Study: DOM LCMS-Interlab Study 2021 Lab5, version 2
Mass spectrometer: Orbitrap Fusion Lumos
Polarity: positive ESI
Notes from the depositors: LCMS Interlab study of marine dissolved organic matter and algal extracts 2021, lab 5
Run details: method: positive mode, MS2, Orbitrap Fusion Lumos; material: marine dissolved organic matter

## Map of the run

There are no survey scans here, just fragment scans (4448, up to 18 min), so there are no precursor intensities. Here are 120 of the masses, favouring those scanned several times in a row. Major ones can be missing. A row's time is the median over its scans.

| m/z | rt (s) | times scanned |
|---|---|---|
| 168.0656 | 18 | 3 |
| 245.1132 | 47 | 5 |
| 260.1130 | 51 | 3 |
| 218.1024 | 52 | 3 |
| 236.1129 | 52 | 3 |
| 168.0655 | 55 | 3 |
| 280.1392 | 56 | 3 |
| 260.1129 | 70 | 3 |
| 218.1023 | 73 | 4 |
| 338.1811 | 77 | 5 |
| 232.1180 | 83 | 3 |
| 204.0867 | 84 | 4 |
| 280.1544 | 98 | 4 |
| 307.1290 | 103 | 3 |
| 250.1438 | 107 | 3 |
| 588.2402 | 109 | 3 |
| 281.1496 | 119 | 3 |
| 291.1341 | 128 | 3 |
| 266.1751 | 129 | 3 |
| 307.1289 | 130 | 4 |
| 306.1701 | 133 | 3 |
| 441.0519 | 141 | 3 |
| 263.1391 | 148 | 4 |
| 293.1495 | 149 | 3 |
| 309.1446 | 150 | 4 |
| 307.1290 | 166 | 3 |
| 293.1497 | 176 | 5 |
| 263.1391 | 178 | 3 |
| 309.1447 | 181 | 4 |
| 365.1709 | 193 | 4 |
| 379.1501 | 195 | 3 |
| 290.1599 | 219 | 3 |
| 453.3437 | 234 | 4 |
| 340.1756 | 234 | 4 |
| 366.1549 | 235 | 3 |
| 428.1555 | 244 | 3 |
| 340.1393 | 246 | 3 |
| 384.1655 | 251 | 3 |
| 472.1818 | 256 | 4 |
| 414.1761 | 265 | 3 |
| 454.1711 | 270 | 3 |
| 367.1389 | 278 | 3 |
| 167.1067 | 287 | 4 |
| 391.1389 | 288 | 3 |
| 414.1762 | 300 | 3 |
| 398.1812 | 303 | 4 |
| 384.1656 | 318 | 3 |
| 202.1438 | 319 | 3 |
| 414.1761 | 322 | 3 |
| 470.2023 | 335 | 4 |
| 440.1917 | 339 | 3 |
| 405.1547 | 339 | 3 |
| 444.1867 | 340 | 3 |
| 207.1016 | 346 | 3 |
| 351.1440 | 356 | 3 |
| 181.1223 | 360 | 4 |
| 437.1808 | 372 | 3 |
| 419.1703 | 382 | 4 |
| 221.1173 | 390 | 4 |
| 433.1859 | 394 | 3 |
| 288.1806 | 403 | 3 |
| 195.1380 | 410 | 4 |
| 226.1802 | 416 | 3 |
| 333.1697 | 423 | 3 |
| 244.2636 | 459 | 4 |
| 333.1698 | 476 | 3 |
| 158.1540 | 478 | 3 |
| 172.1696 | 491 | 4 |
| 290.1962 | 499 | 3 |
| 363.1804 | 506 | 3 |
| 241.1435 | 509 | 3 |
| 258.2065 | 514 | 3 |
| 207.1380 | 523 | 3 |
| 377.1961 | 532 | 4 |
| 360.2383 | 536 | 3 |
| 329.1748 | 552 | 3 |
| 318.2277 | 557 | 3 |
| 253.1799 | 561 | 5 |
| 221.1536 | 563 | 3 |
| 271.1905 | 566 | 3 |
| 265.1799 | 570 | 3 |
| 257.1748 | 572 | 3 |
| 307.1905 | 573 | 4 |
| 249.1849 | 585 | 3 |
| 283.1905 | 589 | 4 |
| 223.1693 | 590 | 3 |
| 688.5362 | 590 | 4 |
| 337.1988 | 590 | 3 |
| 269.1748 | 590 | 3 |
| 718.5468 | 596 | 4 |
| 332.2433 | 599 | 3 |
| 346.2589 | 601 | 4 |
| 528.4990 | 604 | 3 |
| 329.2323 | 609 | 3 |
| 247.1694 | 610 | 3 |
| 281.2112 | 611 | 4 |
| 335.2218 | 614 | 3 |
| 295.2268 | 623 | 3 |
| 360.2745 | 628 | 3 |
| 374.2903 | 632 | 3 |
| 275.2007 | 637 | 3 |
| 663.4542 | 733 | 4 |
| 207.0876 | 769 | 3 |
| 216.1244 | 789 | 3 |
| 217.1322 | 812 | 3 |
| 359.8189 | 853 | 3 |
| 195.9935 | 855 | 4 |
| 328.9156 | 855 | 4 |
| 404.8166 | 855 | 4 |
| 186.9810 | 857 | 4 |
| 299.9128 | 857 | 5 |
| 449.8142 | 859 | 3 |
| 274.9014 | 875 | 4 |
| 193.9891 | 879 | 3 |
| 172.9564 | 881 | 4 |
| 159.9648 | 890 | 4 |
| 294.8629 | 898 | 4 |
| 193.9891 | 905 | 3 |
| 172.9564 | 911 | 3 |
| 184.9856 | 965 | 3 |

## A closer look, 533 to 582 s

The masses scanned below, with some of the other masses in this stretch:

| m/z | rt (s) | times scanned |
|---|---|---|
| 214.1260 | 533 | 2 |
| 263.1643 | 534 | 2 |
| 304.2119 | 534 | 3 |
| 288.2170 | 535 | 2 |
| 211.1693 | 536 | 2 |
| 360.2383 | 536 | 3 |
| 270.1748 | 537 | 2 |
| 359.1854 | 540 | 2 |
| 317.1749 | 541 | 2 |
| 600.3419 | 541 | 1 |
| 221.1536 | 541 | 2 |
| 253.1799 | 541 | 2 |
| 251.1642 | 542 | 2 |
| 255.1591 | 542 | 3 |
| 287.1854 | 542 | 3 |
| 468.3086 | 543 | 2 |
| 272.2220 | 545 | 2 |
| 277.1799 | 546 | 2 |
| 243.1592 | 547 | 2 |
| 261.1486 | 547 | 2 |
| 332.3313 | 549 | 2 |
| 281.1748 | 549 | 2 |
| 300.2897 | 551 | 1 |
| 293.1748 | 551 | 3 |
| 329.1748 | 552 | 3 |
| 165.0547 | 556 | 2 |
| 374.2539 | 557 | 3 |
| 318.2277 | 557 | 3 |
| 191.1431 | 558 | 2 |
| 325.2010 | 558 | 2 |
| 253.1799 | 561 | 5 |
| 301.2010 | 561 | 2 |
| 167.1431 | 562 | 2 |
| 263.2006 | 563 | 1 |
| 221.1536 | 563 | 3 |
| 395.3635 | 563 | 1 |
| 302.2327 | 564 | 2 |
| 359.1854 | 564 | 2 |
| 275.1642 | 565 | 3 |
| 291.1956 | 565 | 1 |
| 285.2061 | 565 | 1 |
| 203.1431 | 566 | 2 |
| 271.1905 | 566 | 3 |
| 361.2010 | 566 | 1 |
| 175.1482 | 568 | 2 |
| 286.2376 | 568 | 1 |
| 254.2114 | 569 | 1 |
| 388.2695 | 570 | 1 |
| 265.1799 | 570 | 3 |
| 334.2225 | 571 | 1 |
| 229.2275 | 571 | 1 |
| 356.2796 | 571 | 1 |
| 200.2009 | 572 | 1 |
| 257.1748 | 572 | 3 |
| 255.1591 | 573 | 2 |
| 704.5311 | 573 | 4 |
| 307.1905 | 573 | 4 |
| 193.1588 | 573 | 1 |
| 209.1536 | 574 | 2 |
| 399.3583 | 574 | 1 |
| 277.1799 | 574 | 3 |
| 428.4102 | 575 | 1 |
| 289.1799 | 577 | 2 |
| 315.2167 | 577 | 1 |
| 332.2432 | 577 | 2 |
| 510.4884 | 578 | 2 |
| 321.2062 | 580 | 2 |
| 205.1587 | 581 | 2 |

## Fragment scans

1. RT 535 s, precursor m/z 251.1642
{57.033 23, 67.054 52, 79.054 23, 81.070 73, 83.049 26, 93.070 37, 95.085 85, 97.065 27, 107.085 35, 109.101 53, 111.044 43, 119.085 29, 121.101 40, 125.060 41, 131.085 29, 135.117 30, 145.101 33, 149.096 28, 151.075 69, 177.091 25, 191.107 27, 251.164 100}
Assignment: The ion is C15H23O3+. A better scan would help confirm this. (p = 0.98).
Fragment ions: 251.164 C15H23O3+ (precursor) | 191.107 C12H15O2+ (loss of C3H8O) | 177.091 C11H13O2+ (loss of C4H10O) | 151.075 C9H11O2+ (loss of C6H12O) | 149.096 C10H13O+ (loss of C5H10O2) | 145.101 C11H13+ (loss of C4H10O3) | 135.117 C10H15+ (loss of C5H8O3) | 131.085 C10H11+ (loss of C5H12O3) | 125.060 C7H9O2+ (loss of C8H14O) | 121.101 C9H13+ (loss of C6H10O3) | 119.085 C9H11+ (loss of C6H12O3) | 111.044 C6H7O2+ (loss of C9H16O) | 109.101 C8H13+ (loss of C7H10O3) | 107.085 C8H11+ (loss of C7H12O3) | 97.065 C6H9O+ (loss of C9H14O2) | 95.085 C7H11+ (loss of C8H12O3) | 93.070 C7H9+ (loss of C8H14O3) | 83.049 C5H7O+ (loss of C10H16O2) | 81.070 C6H9+ (loss of C9H14O3) | 79.054 C6H7+ (loss of C9H16O3) | 67.054 C5H7+ (loss of C10H16O3) | 57.033 C3H5O+ (loss of C12H18O2)

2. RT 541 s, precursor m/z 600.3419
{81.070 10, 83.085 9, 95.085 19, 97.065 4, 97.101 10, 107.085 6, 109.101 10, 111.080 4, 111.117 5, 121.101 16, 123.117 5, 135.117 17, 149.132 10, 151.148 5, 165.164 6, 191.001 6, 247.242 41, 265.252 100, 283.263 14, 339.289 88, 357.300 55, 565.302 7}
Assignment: A weak lead: SQMG 18:1, C27H50O11S, [M+NH4]+. (p = 0.57).
Fragment ions: 565.302 C27H49O10S+ (loss of H2O + NH3) | 357.300 C21H41O4+ | 339.289 C21H39O3+ | 283.263 C18H35O2+ | 265.252 C18H33O+ | 247.242 C18H31+ | 191.001 C6H7O5S+ | 165.164 C12H21+ | 151.148 C11H19+ | 149.132 C11H17+ | 135.117 C10H15+ | 123.117 C9H15+ | 121.101 C9H13+ | 111.117 C8H15+ | 111.080 C7H11O+ | 109.101 C8H13+ | 107.085 C8H11+ | 97.101 C7H13+ | 97.065 C6H9O+ | 95.085 C7H11+ | 83.085 C6H11+ | 81.070 C6H9+

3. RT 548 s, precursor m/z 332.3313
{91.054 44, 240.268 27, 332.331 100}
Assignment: [M]+ of C23H42N: Benzyl-dimethyl-tetradecylammonium, CCCCCCCCCCCCCC[N+](C)(C)Cc1ccccc1, or an isomer much like it. (p = 0.97). Likely class: Benzene and substituted derivatives.
Fragment ions: 332.331 C23H42N+ (precursor) | 240.268 C16H34N+ (loss of C7H8) | 91.054 C7H7+

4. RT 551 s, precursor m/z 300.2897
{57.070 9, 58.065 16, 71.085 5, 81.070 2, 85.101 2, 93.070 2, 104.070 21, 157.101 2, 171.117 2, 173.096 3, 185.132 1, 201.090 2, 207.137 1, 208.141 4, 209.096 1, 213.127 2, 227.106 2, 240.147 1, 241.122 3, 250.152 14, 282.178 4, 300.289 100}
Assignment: Ion C18H38NO2+, likely [M+H]+ of C18H37NO2; structure open. (p = 0.75). Likely class: Carboxylic acids and derivatives.
Fragment ions: 300.289 C18H38NO2+ (precursor) | 104.070 C4H10NO2+ (loss of C14H28) | 93.070 C7H9+ | 85.101 C6H13+ | 81.070 C6H9+ | 71.085 C5H11+ | 58.065 C3H8N+ | 57.070 C4H9+

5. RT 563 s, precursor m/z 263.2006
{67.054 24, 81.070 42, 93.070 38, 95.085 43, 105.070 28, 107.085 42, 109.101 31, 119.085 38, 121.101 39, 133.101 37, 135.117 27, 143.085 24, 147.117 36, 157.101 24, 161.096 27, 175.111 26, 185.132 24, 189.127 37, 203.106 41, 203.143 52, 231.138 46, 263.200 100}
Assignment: The ion is C17H27O2+. (p = 1.00).
Fragment ions: 263.200 C17H27O2+ (precursor) | 203.143 C14H19O+ (loss of C3H8O) | 189.127 C13H17O+ (loss of C4H10O) | 185.132 C14H17+ | 175.111 C12H15O+ (loss of C5H12O) | 161.096 C11H13O+ (loss of C6H14O) | 147.117 C11H15+ (loss of C6H12O2) | 143.085 C11H11+ | 135.117 C10H15+ (loss of C7H12O2) | 133.101 C10H13+ (loss of C7H14O2) | 121.101 C9H13+ (loss of C8H14O2) | 119.085 C9H11+ (loss of C8H16O2) | 109.101 C8H13+ (loss of C9H14O2) | 107.085 C8H11+ (loss of C9H16O2) | 105.070 C8H9+ (loss of C9H18O2) | 95.085 C7H11+ (loss of C10H16O2) | 93.070 C7H9+ (loss of C10H18O2) | 81.070 C6H9+ (loss of C11H18O2) | 67.054 C5H7+ (loss of C12H20O2)

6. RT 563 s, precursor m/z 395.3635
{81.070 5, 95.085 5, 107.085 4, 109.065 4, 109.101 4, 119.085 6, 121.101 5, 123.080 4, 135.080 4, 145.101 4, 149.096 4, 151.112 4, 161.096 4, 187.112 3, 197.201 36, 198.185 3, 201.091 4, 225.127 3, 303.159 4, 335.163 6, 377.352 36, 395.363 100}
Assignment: Best ion formula, uncertain: C24H47N2O2+. (p = 0.87).
Fragment ions: 395.363 C24H47N2O2+ (precursor) | 377.352 C24H45N2O+ (loss of H2O) | 198.185 C12H24NO+ (loss of C12H23NO) | 197.201 C12H25N2+ (loss of C12H22O2) | 187.112 C13H15O+ | 161.096 C11H13O+ | 151.112 C10H15O+ | 149.096 C10H13O+ | 145.101 C11H13+ | 135.080 C9H11O+ | 123.080 C8H11O+ | 121.101 C9H13+ | 119.085 C9H11+ | 109.101 C8H13+ | 109.065 C7H9O+ | 107.085 C8H11+ | 95.085 C7H11+ | 81.070 C6H9+

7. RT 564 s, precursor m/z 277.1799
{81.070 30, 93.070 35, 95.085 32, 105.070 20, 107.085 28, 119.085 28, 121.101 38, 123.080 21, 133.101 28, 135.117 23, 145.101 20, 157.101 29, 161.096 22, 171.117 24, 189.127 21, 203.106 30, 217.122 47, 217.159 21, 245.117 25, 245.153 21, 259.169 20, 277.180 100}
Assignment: The ion is C17H25O3+. (p = 0.99).
Fragment ions: 277.180 C17H25O3+ (precursor) | 259.169 C17H23O2+ (loss of H2O) | 245.153 C16H21O2+ (loss of CH4O) | 217.159 C15H21O+ (loss of C2H4O2) | 217.122 C14H17O2+ (loss of C3H8O) | 203.106 C13H15O2+ (loss of C4H10O) | 189.127 C13H17O+ (loss of C4H8O2) | 171.117 C13H15+ (loss of C4H10O3) | 161.096 C11H13O+ (loss of C6H12O2) | 157.101 C12H13+ (loss of C5H12O3) | 145.101 C11H13+ (loss of C6H12O3) | 135.117 C10H15+ (loss of C7H10O3) | 133.101 C10H13+ (loss of C7H12O3) | 123.080 C8H11O+ (loss of C9H14O2) | 121.101 C9H13+ (loss of C8H12O3) | 119.085 C9H11+ (loss of C8H14O3) | 107.085 C8H11+ (loss of C9H14O3) | 105.070 C8H9+ (loss of C9H16O3) | 95.085 C7H11+ (loss of C10H14O3) | 93.070 C7H9+ (loss of C10H16O3) | 81.070 C6H9+ (loss of C11H16O3)

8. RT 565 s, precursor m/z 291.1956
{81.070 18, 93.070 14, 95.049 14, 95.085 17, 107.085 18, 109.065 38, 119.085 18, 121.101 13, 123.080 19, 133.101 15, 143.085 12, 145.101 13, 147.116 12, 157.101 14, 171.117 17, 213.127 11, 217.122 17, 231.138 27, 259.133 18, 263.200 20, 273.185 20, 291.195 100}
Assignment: The ion is C18H27O3+. (p = 0.99).
Fragment ions: 291.195 C18H27O3+ (precursor) | 273.185 C18H25O2+ (loss of H2O) | 263.200 C17H27O2+ (loss of CO) | 231.138 C15H19O2+ (loss of C3H8O) | 217.122 C14H17O2+ (loss of C4H10O) | 213.127 C15H17O+ | 171.117 C13H15+ (loss of C5H12O3) | 157.101 C12H13+ (loss of C6H14O3) | 147.116 C11H15+ (loss of C7H12O3) | 145.101 C11H13+ (loss of C7H14O3) | 143.085 C11H11+ (loss of C7H16O3) | 133.101 C10H13+ (loss of C8H14O3) | 123.080 C8H11O+ (loss of C10H16O2) | 121.101 C9H13+ (loss of C9H14O3) | 119.085 C9H11+ (loss of C9H16O3) | 109.065 C7H9O+ (loss of C11H18O2) | 107.085 C8H11+ (loss of C10H16O3) | 95.085 C7H11+ (loss of C11H16O3) | 95.049 C6H7O+ (loss of C12H20O2) | 93.070 C7H9+ (loss of C11H18O3) | 81.070 C6H9+

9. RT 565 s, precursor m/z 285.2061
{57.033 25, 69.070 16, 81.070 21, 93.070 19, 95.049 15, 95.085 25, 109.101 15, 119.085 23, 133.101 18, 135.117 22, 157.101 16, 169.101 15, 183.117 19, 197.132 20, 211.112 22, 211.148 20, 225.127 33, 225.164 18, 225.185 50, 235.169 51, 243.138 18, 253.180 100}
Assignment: Ion C16H29O4+, likely [M+H]+ of C16H28O4; structure open. (p = 0.90).
Fragment ions: 253.180 C15H25O3+ (loss of CH4O) | 235.169 C15H23O2+ | 225.185 C14H25O2+ (loss of C2H4O2) | 197.132 C15H17+ | 183.117 C14H15+ | 169.101 C13H13+ | 135.117 C10H15+ (loss of C6H14O4) | 133.101 C10H13+ | 119.085 C9H11+ | 109.101 C8H13+ (loss of C8H16O4) | 95.085 C7H11+ (loss of C9H18O4) | 95.049 C6H7O+ (loss of C10H22O3) | 93.070 C7H9+ (loss of C9H20O4) | 81.070 C6H9+ | 69.070 C5H9+ | 57.033 C3H5O+

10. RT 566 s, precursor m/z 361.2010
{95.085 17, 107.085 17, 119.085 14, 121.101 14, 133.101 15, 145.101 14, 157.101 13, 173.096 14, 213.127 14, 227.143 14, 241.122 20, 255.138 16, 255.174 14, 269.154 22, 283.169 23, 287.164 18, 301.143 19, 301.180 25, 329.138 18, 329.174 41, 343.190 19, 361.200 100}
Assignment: The ion is C21H29O5+. (p = 1.00).
Fragment ions: 361.200 C21H29O5+ (precursor) | 343.190 C21H27O4+ (loss of H2O) | 329.174 C20H25O4+ (loss of CH4O) | 301.180 C19H25O3+ (loss of C2H4O2) | 301.143 C18H21O4+ (loss of C3H8O) | 287.164 C18H23O3+ (loss of C3H6O2) | 283.169 C19H23O2+ (loss of C2H6O3) | 269.154 C18H21O2+ (loss of C3H8O3) | 255.174 C18H23O+ (loss of C3H6O4) | 255.138 C17H19O2+ (loss of C4H10O3) | 241.122 C16H17O2+ (loss of C5H12O3) | 227.143 C16H19O+ (loss of C5H10O4) | 213.127 C15H17O+ (loss of C6H12O4) | 173.096 C12H13O+ (loss of C9H16O4) | 157.101 C12H13+ | 145.101 C11H13+ | 133.101 C10H13+ | 121.101 C9H13+ | 119.085 C9H11+ | 107.085 C8H11+ | 95.085 C7H11+

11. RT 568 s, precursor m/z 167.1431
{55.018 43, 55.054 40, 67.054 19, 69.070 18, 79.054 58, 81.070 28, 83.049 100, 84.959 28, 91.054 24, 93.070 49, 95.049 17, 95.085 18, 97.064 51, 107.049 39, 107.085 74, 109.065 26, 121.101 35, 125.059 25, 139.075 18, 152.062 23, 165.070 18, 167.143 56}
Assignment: The ion is C11H19O+. (p = 1.00).
Fragment ions: 167.143 C11H19O+ (precursor) | 121.101 C9H13+ (loss of C2H6O) | 109.065 C7H9O+ (loss of C4H10) | 107.085 C8H11+ (loss of C3H8O) | 97.064 C6H9O+ (loss of C5H10) | 95.085 C7H11+ (loss of C4H8O) | 95.049 C6H7O+ (loss of C5H12) | 93.070 C7H9+ (loss of C4H10O) | 91.054 C7H7+ | 83.049 C5H7O+ (loss of C6H12) | 81.070 C6H9+ (loss of C5H10O) | 79.054 C6H7+ (loss of C5H12O) | 69.070 C5H9+ (loss of C6H10O) | 67.054 C5H7+ (loss of C6H12O) | 55.054 C4H7+ (loss of C7H12O) | 55.018 C3H3O+ (loss of C8H16)

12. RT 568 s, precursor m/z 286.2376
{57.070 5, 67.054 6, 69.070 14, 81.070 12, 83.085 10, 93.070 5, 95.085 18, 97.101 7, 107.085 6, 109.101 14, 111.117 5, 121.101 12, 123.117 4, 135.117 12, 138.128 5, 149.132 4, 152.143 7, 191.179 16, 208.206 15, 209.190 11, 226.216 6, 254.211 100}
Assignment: Ion C16H32NO3+, likely [M+H]+ of C16H31NO3; structure open. (p = 0.98).
Fragment ions: 254.211 C15H28NO2+ (loss of CH4O) | 226.216 C14H28NO+ (loss of C2H4O2) | 209.190 C14H25O+ (loss of C2H7NO2) | 208.206 C14H26N+ (loss of C2H6O3) | 191.179 C14H23+ | 152.143 C10H18N+ (loss of C6H14O3) | 149.132 C11H17+ | 138.128 C9H16N+ (loss of C7H16O3) | 135.117 C10H15+ | 121.101 C9H13+ | 111.117 C8H15+ (loss of C8H17NO3) | 109.101 C8H13+ (loss of C8H19NO3) | 107.085 C8H11+ | 97.101 C7H13+ (loss of C9H19NO3) | 95.085 C7H11+ (loss of C9H21NO3) | 93.070 C7H9+ | 83.085 C6H11+ | 81.070 C6H9+ | 69.070 C5H9+ | 67.054 C5H7+ | 57.070 C4H9+

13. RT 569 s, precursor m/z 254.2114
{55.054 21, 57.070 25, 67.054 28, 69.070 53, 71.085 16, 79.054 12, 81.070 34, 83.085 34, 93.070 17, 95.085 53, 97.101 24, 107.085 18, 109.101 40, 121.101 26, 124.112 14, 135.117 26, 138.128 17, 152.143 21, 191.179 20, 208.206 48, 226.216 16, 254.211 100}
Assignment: The ion is C15H28NO2+. (p = 0.99).
Fragment ions: 254.211 C15H28NO2+ (precursor) | 226.216 C14H28NO+ (loss of CO) | 208.206 C14H26N+ (loss of CH2O2) | 191.179 C14H23+ (loss of CH5NO2) | 152.143 C10H18N+ (loss of C5H10O2) | 138.128 C9H16N+ (loss of C6H12O2) | 135.117 C10H15+ (loss of C5H13NO2) | 124.112 C8H14N+ (loss of C7H14O2) | 121.101 C9H13+ (loss of C6H15NO2) | 109.101 C8H13+ (loss of C7H15NO2) | 107.085 C8H11+ (loss of C7H17NO2) | 97.101 C7H13+ (loss of C8H15NO2) | 95.085 C7H11+ (loss of C8H17NO2) | 93.070 C7H9+ (loss of C8H19NO2) | 83.085 C6H11+ (loss of C9H17NO2) | 81.070 C6H9+ (loss of C9H19NO2) | 79.054 C6H7+ (loss of C9H21NO2) | 71.085 C5H11+ (loss of C10H17NO2) | 69.070 C5H9+ (loss of C10H19NO2) | 67.054 C5H7+ (loss of C10H21NO2) | 57.070 C4H9+ (loss of C11H19NO2) | 55.054 C4H7+ (loss of C11H21NO2)

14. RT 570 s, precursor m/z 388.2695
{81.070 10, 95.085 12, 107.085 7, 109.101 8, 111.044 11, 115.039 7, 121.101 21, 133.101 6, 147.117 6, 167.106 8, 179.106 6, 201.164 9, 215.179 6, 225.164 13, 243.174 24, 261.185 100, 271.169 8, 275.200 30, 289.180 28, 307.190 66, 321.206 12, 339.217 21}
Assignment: Ion C20H38NO6+, likely [M+NH4]+ of C20H34O6; structure open. (p = 0.98).
Fragment ions: 339.217 C19H31O5+ | 321.206 C19H29O4+ | 307.190 C18H27O4+ | 289.180 C18H25O3+ | 275.200 C18H27O2+ | 271.169 C18H23O2+ | 261.185 C17H25O2+ | 243.174 C17H23O+ | 225.164 C17H21+ | 201.164 C15H21+ | 179.106 C11H15O2+ | 167.106 C10H15O2+ | 147.117 C11H15+ | 133.101 C10H13+ | 121.101 C9H13+ | 115.039 C5H7O3+ | 111.044 C6H7O2+ | 109.101 C8H13+ | 107.085 C8H11+ | 95.085 C7H11+ | 81.070 C6H9+

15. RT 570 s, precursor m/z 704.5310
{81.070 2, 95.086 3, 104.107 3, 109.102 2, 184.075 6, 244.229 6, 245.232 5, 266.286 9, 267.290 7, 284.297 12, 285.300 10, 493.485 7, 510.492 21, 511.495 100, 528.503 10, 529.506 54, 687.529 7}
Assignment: Tentatively Alpha-Galactouronosylceramide II, CCCCCCCCCCCCCCCC(O)C(COC1OC(C(=O)O)C(O)C(O)C1O)NC(=O)C(O)CCCCCCCCCCCC or a related isomer (C38H73NO10, [M+H]+). (p = 0.52). Likely class: Sphingolipids.
Candidates for C38H73NO10 [M+H]+, with the chance of each: 49% Alpha-Galactouronosylceramide II, CCCCCCCCCCCCCCCC(O)C(COC1OC(C(=O)O)C(O)C(O)C1O)NC(=O)C(O)CCCCCCCCCCCC | 51% not listed

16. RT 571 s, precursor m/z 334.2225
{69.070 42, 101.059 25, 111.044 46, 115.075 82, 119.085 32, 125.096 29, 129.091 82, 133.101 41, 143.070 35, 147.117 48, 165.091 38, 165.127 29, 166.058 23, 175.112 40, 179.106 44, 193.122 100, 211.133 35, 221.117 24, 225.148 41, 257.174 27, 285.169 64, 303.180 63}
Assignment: Ion C16H32NO6+, likely [M+NH4]+ of C16H28O6; structure open. (p = 0.75).
Fragment ions: 303.180 C15H27O6+ (loss of CH5N) | 285.169 C15H25O5+ | 257.174 C14H25O4+ (loss of C2H7NO2) | 225.148 C13H21O3+ | 221.117 C13H17O3+ | 179.106 C11H15O2+ | 175.112 C12H15O+ | 165.127 C11H17O+ | 165.091 C10H13O2+ | 147.117 C11H15+ | 143.070 C7H11O3+ (loss of C9H21NO3) | 133.101 C10H13+ | 129.091 C7H13O2+ | 125.096 C8H13O+ | 119.085 C9H11+ | 115.075 C6H11O2+ | 111.044 C6H7O2+ | 101.059 C5H9O2+ | 69.070 C5H9+

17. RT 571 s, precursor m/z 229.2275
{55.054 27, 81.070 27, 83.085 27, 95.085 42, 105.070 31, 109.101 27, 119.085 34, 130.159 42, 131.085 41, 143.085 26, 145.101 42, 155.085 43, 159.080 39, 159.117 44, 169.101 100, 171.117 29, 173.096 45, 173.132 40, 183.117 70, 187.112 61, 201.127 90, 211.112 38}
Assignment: The ion is C13H29N2O+. A better scan would help confirm this.

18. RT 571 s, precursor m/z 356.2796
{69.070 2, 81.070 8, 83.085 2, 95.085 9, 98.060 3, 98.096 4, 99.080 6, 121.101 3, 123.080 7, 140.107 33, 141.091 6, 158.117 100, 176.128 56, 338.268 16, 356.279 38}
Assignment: The ion is C20H38NO4+. (p = 1.00).
Fragment ions: 356.279 C20H38NO4+ (precursor) | 338.268 C20H36NO3+ (loss of H2O) | 176.128 C8H18NO3+ (loss of C12H20O) | 158.117 C8H16NO2+ (loss of C12H22O2) | 141.091 C8H13O2+ | 140.107 C8H14NO+ | 123.080 C8H11O+ | 99.080 C6H11O+ | 95.085 C7H11+ | 81.070 C6H9+

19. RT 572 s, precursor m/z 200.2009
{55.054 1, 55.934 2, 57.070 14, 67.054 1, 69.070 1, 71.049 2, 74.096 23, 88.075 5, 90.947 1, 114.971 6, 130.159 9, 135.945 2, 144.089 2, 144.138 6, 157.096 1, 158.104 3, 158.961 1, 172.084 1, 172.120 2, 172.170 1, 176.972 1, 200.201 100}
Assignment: Ion C12H26NO+, likely [M+H]+ of C12H25NO; structure open. (p = 0.99).
Fragment ions: 200.201 C12H26NO+ (precursor) | 172.170 C10H22NO+ (loss of C2H4) | 144.138 C8H18NO+ (loss of C4H8) | 130.159 C8H20N+ (loss of C4H6O) | 88.075 C4H10NO+ (loss of C8H16) | 74.096 C4H12N+ (loss of C8H14O) | 71.049 C4H7O+ (loss of C8H19N) | 67.054 C5H7+ | 57.070 C4H9+ (loss of C8H17NO) | 55.054 C4H7+ (loss of C8H19NO)
Candidates for C12H25NO [M+H]+, with the chance of each: 23% N,N-dibutylbutanamide, CCCCN(CCCC)C(=O)CCC | 77% not listed

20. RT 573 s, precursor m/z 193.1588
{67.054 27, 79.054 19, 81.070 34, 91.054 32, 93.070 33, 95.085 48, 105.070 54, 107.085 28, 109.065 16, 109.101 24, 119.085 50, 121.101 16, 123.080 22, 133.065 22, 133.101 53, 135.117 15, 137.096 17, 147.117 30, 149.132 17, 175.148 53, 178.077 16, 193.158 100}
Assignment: The ion is C13H21O+. (p = 1.00).
Fragment ions: 193.158 C13H21O+ (precursor) | 175.148 C13H19+ (loss of H2O) | 149.132 C11H17+ (loss of C2H4O) | 147.117 C11H15+ (loss of C2H6O) | 137.096 C9H13O+ (loss of C4H8) | 135.117 C10H15+ (loss of C3H6O) | 133.101 C10H13+ (loss of C3H8O) | 123.080 C8H11O+ (loss of C5H10) | 121.101 C9H13+ (loss of C4H8O) | 119.085 C9H11+ (loss of C4H10O) | 109.101 C8H13+ (loss of C5H8O) | 109.065 C7H9O+ (loss of C6H12) | 107.085 C8H11+ (loss of C5H10O) | 105.070 C8H9+ (loss of C5H12O) | 95.085 C7H11+ (loss of C6H10O) | 93.070 C7H9+ (loss of C6H12O) | 91.054 C7H7+ (loss of C6H14O) | 81.070 C6H9+ (loss of C7H12O) | 79.054 C6H7+ (loss of C7H14O) | 67.054 C5H7+ (loss of C8H14O)

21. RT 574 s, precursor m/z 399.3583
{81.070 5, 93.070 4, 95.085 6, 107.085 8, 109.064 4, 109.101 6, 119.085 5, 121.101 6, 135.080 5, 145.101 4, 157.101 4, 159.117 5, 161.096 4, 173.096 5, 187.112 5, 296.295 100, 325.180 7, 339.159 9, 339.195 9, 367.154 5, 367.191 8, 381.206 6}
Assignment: Ion C23H47N2O3+, likely [M+H]+ of C23H46N2O3; structure open. (p = 0.90). Likely class: Carboxylic acids and derivatives.
Fragment ions: 296.295 C19H38NO+ (loss of C4H9NO2) | 187.112 C13H15O+ | 173.096 C12H13O+ | 161.096 C11H13O+ | 159.117 C12H15+ | 157.101 C12H13+ | 145.101 C11H13+ | 135.080 C9H11O+ | 121.101 C9H13+ | 119.085 C9H11+ | 109.101 C8H13+ | 109.064 C7H9O+ | 107.085 C8H11+ | 95.085 C7H11+ | 93.070 C7H9+ | 81.070 C6H9+
Candidates for C23H46N2O3 [M+H]+, with the chance of each: 50% pendecamaine, CCCCCCCCCCCCCCCC(=O)NCCC[N+](C)(C)CC(=O)[O-] | 50% not listed

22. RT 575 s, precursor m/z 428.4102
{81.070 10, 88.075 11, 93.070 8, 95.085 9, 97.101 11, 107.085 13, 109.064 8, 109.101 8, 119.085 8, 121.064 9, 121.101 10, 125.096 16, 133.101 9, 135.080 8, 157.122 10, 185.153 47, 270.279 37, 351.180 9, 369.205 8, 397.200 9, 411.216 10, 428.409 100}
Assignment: Tentative formulas, best first: C26H54NO3+, score 0.81. If right, neutral C26H53NO3, [M+H]+. Assuming C26H54NO3+: fragment formulas: 270.279 C17H36NO+, 185.153 C11H21O2+, 157.122 C9H17O2+, 135.080 C9H11O+, 133.101 C10H13+, 125.096 C8H13O+, 121.101 C9H13+, 121.064 C8H9O+, 119.085 C9H11+, 109.101 C8H13+, 109.064 C7H9O+, 107.085 C8H11+, 97.101 C7H13+, 95.085 C7H11+, 93.070 C7H9+, 88.075 C4H10NO+, 81.070 C6H9+. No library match.

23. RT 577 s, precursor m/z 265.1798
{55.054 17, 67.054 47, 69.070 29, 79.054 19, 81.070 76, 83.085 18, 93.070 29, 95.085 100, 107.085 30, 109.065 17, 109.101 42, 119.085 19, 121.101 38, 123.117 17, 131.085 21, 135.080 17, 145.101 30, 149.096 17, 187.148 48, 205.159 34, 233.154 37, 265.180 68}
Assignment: The ion is C16H25O3+. (p = 1.00).
Fragment ions: 265.180 C16H25O3+ (precursor) | 233.154 C15H21O2+ (loss of CH4O) | 205.159 C14H21O+ (loss of C2H4O2) | 187.148 C14H19+ (loss of C2H6O3) | 149.096 C10H13O+ (loss of C6H12O2) | 145.101 C11H13+ (loss of C5H12O3) | 135.080 C9H11O+ (loss of C7H14O2) | 131.085 C10H11+ (loss of C6H14O3) | 123.117 C9H15+ (loss of C7H10O3) | 121.101 C9H13+ (loss of C7H12O3) | 119.085 C9H11+ (loss of C7H14O3) | 109.101 C8H13+ (loss of C8H12O3) | 109.065 C7H9O+ (loss of C9H16O2) | 107.085 C8H11+ (loss of C8H14O3) | 95.085 C7H11+ (loss of C9H14O3) | 93.070 C7H9+ (loss of C9H16O3) | 83.085 C6H11+ (loss of C10H14O3) | 81.070 C6H9+ (loss of C10H16O3) | 79.054 C6H7+ (loss of C10H18O3) | 69.070 C5H9+ (loss of C11H16O3) | 67.054 C5H7+ (loss of C11H18O3) | 55.054 C4H7+

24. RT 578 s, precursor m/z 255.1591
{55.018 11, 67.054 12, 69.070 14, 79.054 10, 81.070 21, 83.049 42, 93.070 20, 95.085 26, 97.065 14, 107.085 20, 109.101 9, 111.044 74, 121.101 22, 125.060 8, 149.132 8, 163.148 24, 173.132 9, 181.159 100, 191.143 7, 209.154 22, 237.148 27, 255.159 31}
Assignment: The ion is C14H23O4+. (p = 1.00).
Fragment ions: 255.159 C14H23O4+ (precursor) | 237.148 C14H21O3+ (loss of H2O) | 209.154 C13H21O2+ (loss of CH2O2) | 191.143 C13H19O+ (loss of CH2O2 + H2O) | 181.159 C12H21O+ (loss of C2H2O3) | 173.132 C13H17+ | 163.148 C12H19+ (loss of C2H4O4) | 149.132 C11H17+ (loss of C3H6O4) | 125.060 C7H9O2+ (loss of C7H14O2) | 121.101 C9H13+ (loss of C5H10O4) | 111.044 C6H7O2+ (loss of C8H16O2) | 109.101 C8H13+ (loss of C6H10O4) | 107.085 C8H11+ (loss of C6H12O4) | 97.065 C6H9O+ (loss of C8H14O3) | 95.085 C7H11+ (loss of C7H12O4) | 93.070 C7H9+ (loss of C7H14O4) | 83.049 C5H7O+ (loss of C9H16O3) | 81.070 C6H9+ (loss of C8H14O4) | 79.054 C6H7+ (loss of C8H16O4) | 69.070 C5H9+ (loss of C9H14O4) | 67.054 C5H7+ (loss of C9H16O4) | 55.018 C3H3O+

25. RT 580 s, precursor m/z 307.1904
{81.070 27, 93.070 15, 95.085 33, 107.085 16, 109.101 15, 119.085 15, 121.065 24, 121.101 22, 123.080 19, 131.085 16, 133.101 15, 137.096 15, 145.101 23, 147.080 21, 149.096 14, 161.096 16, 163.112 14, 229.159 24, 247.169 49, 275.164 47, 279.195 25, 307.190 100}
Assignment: The ion is C18H27O4+. (p = 1.00).
Fragment ions: 307.190 C18H27O4+ (precursor) | 279.195 C17H27O3+ (loss of CO) | 275.164 C17H23O3+ (loss of CH4O) | 247.169 C16H23O2+ (loss of C2H4O2) | 229.159 C16H21O+ (loss of C2H6O3) | 163.112 C11H15O+ (loss of C7H12O3) | 161.096 C11H13O+ (loss of C7H14O3) | 149.096 C10H13O+ (loss of C8H14O3) | 147.080 C10H11O+ (loss of C8H16O3) | 145.101 C11H13+ (loss of C7H14O4) | 137.096 C9H13O+ (loss of C9H14O3) | 133.101 C10H13+ (loss of C8H14O4) | 131.085 C10H11+ (loss of C8H16O4) | 123.080 C8H11O+ (loss of C10H16O3) | 121.101 C9H13+ (loss of C9H14O4) | 121.065 C8H9O+ (loss of C10H18O3) | 119.085 C9H11+ (loss of C9H16O4) | 109.101 C8H13+ (loss of C10H14O4) | 107.085 C8H11+ | 95.085 C7H11+ | 93.070 C7H9+ | 81.070 C6H9+

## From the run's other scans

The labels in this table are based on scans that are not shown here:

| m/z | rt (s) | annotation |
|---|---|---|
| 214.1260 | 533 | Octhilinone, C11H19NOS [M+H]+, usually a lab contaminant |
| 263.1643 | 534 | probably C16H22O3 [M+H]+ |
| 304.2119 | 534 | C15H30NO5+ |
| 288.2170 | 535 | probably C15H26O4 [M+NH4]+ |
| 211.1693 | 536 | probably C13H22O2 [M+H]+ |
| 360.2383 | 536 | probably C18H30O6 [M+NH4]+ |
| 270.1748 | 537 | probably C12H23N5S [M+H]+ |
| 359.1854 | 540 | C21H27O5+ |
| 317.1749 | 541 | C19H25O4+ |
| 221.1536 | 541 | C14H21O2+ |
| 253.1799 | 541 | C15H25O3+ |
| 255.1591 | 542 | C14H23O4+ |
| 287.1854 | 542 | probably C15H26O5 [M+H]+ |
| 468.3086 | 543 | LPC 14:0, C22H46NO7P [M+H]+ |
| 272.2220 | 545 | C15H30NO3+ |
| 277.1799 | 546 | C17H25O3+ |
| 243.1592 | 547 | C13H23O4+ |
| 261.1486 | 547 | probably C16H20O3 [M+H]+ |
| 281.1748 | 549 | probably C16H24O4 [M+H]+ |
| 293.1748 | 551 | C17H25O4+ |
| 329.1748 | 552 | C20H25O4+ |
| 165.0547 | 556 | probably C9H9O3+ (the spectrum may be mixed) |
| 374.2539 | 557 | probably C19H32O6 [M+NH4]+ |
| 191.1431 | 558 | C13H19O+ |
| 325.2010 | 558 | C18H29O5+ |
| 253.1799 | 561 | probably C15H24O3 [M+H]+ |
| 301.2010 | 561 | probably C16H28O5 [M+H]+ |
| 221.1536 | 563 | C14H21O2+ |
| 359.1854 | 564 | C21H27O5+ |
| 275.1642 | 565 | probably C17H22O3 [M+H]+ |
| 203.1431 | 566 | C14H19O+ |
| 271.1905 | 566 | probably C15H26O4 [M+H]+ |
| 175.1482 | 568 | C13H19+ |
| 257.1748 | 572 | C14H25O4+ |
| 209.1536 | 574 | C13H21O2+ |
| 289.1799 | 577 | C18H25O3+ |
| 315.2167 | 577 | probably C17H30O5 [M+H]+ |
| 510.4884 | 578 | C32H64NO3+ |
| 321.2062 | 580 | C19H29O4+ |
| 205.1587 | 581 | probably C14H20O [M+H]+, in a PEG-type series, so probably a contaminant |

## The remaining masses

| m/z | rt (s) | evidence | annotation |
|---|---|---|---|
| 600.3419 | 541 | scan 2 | tentatively SQMG 18:1, C27H50O11S [M+NH4]+ |
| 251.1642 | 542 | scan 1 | probably C15H23O3+ |
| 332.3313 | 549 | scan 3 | Benzyl-dimethyl-tetradecylammonium or an isomer, C23H42N [M]+, usually a lab contaminant |
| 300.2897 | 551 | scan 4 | probably C18H37NO2 [M+H]+ |
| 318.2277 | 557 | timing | probably [M+NH4]+ of the molecule that gives 301.2010 (C16H28O5) |
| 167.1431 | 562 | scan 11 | C11H19O+ |
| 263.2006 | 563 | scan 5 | C17H27O2+ |
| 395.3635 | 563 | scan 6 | tentatively C24H47N2O2+ |
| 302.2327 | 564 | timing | probably [M+NH4]+ of the molecule that gives 285.2061 (C16H28O4) |
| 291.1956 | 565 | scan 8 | C18H27O3+ |
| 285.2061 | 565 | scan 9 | probably C16H28O4 [M+H]+ |
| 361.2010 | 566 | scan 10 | C21H29O5+ |
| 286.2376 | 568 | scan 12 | probably C16H31NO3 [M+H]+ |
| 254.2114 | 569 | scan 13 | C15H28NO2+ |
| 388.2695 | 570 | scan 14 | probably C20H34O6 [M+NH4]+ |
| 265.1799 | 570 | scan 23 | C16H25O3+ |
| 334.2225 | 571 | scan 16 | probably C16H28O6 [M+NH4]+ |
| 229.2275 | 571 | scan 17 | probably C13H29N2O+ |
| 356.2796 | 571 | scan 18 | C20H38NO4+ |
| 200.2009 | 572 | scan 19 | probably C12H25NO [M+H]+ |
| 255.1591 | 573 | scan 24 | C14H23O4+ |
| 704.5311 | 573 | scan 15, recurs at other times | tentatively Alpha-Galactouronosylceramide II or an isomer, C38H73NO10 [M+H]+ (perhaps background, or a peak's tail) |
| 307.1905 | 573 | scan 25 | C18H27O4+ |
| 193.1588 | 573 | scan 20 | C13H21O+ |
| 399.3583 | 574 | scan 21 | probably C23H46N2O3 [M+H]+ |
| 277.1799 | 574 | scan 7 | C17H25O3+ |
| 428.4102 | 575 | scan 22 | unknown |
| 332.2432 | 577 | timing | probably [M+NH4]+ of the molecule that gives 315.2167 (C17H30O5) |

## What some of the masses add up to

- At 561 s, 2 masses probably come from one molecule, C16H28O5: 301.2010 [M+H]+ and 318.2277 [M+NH4]+.
- At 565 s, 2 masses probably come from one molecule, C16H28O4: 285.2061 [M+H]+ and 302.2327 [M+NH4]+.
- At 577 s, 2 masses probably come from one molecule, C17H30O5: 315.2167 [M+H]+ and 332.2432 [M+NH4]+.